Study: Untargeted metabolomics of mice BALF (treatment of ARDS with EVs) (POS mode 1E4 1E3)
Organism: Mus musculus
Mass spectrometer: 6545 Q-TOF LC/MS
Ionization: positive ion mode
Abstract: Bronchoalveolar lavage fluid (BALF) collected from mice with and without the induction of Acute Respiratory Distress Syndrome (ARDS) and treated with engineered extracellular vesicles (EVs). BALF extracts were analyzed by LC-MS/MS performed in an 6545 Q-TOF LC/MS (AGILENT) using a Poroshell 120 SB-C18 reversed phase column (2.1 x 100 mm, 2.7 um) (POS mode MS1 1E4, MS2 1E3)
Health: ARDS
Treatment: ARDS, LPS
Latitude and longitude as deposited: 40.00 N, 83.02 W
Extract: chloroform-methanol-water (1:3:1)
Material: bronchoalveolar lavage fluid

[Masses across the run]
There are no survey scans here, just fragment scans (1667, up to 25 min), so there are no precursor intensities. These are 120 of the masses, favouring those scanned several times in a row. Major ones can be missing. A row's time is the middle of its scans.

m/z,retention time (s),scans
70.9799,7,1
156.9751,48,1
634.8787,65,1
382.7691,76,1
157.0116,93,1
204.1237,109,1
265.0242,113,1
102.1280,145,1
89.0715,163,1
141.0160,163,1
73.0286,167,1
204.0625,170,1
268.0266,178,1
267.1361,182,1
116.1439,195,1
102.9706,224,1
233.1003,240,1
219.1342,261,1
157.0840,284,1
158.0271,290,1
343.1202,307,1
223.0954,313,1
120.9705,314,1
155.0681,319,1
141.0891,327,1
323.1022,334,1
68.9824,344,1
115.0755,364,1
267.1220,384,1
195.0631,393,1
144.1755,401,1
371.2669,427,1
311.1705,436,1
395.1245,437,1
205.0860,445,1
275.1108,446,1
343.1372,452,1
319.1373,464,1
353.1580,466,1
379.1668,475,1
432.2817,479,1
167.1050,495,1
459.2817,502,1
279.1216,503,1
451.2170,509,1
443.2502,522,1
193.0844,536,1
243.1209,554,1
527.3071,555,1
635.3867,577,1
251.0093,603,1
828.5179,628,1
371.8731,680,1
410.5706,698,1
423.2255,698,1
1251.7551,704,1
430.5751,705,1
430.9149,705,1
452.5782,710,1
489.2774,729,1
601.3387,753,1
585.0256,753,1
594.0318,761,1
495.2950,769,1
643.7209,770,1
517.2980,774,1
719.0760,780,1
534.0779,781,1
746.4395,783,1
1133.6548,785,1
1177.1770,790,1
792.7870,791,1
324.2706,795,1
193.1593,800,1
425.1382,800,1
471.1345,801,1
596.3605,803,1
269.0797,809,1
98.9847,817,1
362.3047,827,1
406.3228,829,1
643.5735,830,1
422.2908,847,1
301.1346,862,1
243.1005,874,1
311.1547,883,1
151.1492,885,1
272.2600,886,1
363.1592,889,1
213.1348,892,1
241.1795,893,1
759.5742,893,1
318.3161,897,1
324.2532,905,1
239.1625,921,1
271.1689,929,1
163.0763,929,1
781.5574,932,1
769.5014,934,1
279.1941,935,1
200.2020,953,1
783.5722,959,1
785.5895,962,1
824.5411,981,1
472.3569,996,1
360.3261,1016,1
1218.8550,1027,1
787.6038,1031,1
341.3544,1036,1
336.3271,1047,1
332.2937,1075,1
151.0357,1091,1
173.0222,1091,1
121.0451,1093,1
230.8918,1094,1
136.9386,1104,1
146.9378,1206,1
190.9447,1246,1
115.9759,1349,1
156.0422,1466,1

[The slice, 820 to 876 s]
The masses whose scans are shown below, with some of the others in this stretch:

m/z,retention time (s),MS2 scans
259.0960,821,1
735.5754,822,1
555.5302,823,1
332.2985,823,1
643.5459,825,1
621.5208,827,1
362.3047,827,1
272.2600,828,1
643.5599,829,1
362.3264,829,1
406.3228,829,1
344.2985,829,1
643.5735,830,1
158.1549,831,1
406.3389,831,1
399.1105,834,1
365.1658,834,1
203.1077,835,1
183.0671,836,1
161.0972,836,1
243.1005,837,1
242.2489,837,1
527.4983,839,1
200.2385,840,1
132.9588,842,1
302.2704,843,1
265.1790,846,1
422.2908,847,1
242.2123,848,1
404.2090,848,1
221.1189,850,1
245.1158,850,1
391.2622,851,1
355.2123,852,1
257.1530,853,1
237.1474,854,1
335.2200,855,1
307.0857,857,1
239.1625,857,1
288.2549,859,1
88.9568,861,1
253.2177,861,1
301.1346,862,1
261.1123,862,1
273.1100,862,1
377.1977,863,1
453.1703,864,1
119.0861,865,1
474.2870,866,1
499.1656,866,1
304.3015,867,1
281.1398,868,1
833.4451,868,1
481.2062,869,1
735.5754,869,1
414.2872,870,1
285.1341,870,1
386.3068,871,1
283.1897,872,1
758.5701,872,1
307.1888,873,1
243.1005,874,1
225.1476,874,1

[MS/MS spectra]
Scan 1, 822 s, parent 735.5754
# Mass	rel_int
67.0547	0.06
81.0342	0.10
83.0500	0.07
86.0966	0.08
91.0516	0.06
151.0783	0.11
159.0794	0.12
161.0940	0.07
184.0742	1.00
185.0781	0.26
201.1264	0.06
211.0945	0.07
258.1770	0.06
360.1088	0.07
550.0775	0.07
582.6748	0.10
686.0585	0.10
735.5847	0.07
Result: Unassigned.

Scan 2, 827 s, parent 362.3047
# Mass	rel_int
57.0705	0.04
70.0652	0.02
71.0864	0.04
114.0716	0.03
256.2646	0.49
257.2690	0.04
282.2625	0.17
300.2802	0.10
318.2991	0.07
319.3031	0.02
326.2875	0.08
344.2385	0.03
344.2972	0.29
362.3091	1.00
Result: Not annotated.

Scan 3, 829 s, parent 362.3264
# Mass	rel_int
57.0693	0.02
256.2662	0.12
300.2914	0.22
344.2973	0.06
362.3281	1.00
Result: Tentative composition C20H44NO4+. This scan alone may not settle the call.

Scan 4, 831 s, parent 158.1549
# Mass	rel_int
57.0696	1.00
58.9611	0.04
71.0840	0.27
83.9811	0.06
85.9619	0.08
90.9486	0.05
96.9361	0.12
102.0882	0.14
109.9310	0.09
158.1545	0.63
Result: Ion formula C9H20NO+; adduct and structure open. This scan alone may not settle the call.

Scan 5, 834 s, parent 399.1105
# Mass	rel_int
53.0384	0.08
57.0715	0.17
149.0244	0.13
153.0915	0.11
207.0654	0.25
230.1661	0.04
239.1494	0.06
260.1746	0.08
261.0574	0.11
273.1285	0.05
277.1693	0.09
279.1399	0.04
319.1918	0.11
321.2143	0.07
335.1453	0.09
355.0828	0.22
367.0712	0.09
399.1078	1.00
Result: No confident match or formula.

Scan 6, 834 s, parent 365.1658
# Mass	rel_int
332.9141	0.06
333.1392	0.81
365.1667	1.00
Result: Mass differences fit CH4O to 333.1392. Formula candidates: C25H21N2O+ 0.22.

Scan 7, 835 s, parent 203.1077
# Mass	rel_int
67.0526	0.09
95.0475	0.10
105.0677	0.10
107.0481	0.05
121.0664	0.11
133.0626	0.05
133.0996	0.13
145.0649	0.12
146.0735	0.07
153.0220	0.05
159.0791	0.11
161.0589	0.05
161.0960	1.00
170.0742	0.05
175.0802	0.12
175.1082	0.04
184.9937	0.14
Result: Mass differences fit C2H2O to 161.0960. Ion C13H15O2+, likely [M+H]+ of C13H14O2; structure open. This scan alone may not settle the call.
Ranked candidates for C13H14O2 [M+H]+: octadecanoyl-[ACP], C=C(C)C1Cc2cc(C(C)=O)ccc2O1 31%; 1-(2-ethenyl-2-methyl-3H-1-benzofuran-5-yl)ethanone, C=CC1(C)Cc2cc(C(C)=O)ccc2O1 4%; CC(=O)c1ccc2c(c1)C=CC(C)(C)O2 3%; other 62%

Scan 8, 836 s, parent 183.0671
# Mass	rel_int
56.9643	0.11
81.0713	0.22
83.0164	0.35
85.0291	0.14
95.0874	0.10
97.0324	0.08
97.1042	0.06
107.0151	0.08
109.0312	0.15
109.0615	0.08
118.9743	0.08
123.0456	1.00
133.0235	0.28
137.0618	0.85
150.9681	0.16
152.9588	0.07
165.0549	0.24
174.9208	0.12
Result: Mass differences fit CH2O2 to 137.0618, C2H4O2 to 123.0456.

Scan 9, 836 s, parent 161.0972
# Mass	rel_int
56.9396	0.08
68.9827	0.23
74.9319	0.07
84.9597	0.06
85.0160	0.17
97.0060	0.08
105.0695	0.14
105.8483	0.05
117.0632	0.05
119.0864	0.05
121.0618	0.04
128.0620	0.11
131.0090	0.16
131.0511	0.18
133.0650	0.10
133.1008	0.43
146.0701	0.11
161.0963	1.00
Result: Mass differences fit C2H4 to 133.0650, C2H2O to 119.0864. Tentative composition C11H13O+. This scan alone may not settle the call.

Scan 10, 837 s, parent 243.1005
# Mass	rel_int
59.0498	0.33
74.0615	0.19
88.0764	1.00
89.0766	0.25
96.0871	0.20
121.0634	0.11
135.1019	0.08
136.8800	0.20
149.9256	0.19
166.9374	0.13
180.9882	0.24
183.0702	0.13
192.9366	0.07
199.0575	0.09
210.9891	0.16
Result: Tentative composition C13H16NaO3+. Another ion of the same compound would help confirm this. Much of the strong signal is not assigned to this ion.

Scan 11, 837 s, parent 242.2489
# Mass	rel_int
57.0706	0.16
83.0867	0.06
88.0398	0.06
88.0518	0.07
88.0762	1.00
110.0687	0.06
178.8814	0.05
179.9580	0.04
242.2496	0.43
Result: Ion C15H32NO+, likely [M+H]+ of C15H31NO; structure open. This scan alone may not settle the call.
Ranked candidates for C15H31NO [M+H]+: N-(9-methyldecyl)butanamide, CCCC(=O)NCCCCCCCCC(C)C 5%; Pentadecanamide, CCCCCCCCCCCCCCC(N)=O 5%; other 90%

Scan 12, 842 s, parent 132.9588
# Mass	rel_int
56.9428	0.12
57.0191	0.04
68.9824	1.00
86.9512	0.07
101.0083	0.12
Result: Likely inorganic or metal-containing ion.

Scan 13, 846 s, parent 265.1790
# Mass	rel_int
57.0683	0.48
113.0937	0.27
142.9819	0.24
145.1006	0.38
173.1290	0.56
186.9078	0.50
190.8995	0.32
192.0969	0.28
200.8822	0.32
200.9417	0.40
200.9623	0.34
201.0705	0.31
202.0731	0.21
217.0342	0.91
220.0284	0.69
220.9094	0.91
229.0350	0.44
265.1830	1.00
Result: No annotation.

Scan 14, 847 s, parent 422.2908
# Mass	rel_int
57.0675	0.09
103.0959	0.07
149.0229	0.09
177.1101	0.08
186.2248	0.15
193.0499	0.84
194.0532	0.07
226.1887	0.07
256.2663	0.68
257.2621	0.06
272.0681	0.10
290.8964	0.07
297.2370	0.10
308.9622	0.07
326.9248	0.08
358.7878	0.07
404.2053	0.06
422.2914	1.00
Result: Fragment formulas: 193.0499 C10H9O4+, 149.0229 C8H5O3+. Tentative composition C24H40NO5+.

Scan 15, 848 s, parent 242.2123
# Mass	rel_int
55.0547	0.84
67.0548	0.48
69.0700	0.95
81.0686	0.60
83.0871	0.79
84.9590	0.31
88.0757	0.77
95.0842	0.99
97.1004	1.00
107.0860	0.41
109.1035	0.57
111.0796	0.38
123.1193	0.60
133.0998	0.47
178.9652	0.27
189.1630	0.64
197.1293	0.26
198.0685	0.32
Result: Ion formula C14H28NO2+; adduct and structure open. This scan alone may not settle the call.

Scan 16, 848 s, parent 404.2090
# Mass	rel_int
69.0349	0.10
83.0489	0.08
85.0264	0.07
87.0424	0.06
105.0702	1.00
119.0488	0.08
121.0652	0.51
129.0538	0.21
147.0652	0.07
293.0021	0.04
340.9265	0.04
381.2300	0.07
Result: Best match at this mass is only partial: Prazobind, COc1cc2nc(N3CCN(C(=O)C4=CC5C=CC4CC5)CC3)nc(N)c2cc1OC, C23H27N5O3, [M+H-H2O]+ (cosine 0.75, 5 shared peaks).

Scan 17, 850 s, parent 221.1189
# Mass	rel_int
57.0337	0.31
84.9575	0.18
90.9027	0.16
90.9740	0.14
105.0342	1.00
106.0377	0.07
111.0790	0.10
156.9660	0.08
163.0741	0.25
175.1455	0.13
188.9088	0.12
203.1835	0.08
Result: Tentative composition C13H17O3+. This scan alone may not settle the call.

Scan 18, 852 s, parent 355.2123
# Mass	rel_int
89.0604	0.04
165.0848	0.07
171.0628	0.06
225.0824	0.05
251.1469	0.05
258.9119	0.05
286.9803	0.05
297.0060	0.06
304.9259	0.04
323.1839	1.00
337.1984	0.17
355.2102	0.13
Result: Tentative composition C17H32NaO6+. This scan alone may not settle the call.

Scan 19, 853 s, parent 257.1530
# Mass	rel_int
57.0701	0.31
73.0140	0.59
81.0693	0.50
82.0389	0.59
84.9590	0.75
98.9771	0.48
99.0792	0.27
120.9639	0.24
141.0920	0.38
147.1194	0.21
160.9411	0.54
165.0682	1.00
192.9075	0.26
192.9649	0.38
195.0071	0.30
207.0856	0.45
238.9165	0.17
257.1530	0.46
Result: No confident match or formula.

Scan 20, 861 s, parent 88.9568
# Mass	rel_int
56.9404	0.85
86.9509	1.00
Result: Likely inorganic or metal-containing ion.

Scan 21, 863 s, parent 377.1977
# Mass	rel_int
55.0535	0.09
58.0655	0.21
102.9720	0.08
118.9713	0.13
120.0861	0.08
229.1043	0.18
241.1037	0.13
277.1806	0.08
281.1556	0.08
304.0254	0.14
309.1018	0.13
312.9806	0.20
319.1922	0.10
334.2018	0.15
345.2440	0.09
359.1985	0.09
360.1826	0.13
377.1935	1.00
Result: Not annotated.

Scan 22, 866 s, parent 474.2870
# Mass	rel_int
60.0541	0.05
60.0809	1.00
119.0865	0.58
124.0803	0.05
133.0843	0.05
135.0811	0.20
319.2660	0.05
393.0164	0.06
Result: Unknown.

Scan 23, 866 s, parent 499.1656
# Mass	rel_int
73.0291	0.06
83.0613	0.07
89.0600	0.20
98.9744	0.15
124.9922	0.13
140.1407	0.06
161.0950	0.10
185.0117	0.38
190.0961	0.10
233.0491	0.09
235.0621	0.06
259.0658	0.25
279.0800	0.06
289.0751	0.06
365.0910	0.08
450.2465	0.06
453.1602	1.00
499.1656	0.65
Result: Mass differences fit CH2O2 to 453.1602. Formula candidates: C24H27N4O6S+ 0.08.

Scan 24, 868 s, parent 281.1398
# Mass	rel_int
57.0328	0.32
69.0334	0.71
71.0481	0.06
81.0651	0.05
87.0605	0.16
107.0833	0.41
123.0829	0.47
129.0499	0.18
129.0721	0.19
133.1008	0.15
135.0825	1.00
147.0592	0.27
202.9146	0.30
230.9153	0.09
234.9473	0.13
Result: Ion formula C15H21O5+; adduct and structure open. This scan alone may not settle the call. Much of the strong signal is not assigned to this ion.

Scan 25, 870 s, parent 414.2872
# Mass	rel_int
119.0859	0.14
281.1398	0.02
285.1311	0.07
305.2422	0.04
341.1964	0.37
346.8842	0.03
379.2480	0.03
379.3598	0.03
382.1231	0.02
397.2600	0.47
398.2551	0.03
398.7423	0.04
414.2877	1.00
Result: Mass differences fit NH3 to 397.2600. Formula candidates: C22H40NO6+ 0.74. If right, neutral C22H36O6, [M+NH4]+. Assuming C22H40NO6+: fragments: 398.2551 C21H36NO6+, 397.2600 C22H37O6+, 379.2480 C22H35O5+, 341.1964 C18H29O6+, 119.0859 C9H11+.

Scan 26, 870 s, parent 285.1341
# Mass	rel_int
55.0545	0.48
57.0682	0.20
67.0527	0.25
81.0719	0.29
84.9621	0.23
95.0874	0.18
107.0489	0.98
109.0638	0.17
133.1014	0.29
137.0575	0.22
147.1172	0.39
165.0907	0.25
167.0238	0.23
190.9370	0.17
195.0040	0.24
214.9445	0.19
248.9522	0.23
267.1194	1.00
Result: Fragments: 147.1172 C11H15+, 107.0489 C7H7O+, 55.0545 C4H7+. Tentative composition C14H21O6+.

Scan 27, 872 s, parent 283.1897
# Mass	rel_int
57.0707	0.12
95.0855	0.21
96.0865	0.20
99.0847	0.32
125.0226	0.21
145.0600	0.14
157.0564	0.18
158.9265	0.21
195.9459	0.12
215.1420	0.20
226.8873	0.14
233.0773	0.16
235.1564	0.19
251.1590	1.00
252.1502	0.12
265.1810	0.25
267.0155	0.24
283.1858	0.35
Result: Unassigned.

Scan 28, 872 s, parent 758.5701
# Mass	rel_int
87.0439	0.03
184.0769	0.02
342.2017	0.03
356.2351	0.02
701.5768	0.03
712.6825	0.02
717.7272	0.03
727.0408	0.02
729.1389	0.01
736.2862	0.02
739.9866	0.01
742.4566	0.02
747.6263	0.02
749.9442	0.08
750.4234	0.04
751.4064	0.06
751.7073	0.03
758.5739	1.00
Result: Fragments: 356.2351 C19H35NO3P+, 184.0769 C12H10NO+, 87.0439 C4H7O2+. Tentative composition C42H81NO8P+.

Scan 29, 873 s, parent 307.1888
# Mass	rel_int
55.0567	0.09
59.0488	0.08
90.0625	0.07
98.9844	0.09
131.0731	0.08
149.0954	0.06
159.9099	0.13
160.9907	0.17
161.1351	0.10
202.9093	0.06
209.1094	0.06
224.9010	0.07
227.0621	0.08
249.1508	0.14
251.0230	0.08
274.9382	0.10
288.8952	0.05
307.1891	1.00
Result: Unknown.

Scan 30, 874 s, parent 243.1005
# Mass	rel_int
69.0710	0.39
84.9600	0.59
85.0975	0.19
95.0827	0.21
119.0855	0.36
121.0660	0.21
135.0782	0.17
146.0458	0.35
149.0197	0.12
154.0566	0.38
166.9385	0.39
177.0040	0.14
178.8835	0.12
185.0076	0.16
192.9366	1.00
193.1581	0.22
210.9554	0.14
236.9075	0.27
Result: No confident match or formula.

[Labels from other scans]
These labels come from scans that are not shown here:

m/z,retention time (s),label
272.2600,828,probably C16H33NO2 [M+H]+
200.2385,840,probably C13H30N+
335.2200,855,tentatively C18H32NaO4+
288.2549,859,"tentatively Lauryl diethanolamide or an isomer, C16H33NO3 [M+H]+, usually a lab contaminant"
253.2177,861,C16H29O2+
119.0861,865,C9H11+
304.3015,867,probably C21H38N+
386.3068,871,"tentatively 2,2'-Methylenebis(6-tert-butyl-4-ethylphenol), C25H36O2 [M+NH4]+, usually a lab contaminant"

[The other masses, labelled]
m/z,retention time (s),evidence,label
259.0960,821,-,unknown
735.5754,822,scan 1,unknown
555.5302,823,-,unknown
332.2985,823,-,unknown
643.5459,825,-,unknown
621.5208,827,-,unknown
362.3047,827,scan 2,unknown
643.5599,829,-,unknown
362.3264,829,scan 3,tentatively C20H44NO4+
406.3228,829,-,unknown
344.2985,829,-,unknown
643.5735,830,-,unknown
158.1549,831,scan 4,probably C9H20NO+
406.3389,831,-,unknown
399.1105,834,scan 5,unknown
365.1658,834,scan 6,unknown
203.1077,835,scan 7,probably C13H14O2 [M+H]+
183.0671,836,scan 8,unknown
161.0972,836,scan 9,tentatively C11H13O+
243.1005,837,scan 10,tentatively C13H16NaO3+ (the spectrum may be mixed)
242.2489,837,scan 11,probably C15H31NO [M+H]+
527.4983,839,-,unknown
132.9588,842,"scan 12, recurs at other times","probably an inorganic or metal-containing ion (perhaps background, or a peak's tail)"
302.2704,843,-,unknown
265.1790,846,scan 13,unknown
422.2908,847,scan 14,tentatively C24H40NO5+
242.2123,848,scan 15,probably C14H28NO2+
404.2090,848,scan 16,unknown
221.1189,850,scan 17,tentatively C13H17O3+
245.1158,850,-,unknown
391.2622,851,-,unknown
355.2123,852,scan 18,tentatively C17H32NaO6+
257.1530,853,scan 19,unknown
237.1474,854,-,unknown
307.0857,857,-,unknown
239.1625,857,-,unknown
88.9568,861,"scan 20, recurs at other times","probably an inorganic or metal-containing ion (perhaps background, or a peak's tail)"
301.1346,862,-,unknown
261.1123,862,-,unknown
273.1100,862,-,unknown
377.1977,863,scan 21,unknown
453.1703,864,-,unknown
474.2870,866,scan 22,unknown
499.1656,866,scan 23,unknown
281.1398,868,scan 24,probably C15H21O5+ (the spectrum may be mixed)
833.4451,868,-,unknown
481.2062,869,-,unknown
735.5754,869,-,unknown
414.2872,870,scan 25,unknown
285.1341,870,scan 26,tentatively C14H21O6+
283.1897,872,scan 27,unknown
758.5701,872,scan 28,tentatively C42H81NO8P+
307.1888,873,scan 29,unknown
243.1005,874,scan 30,unknown
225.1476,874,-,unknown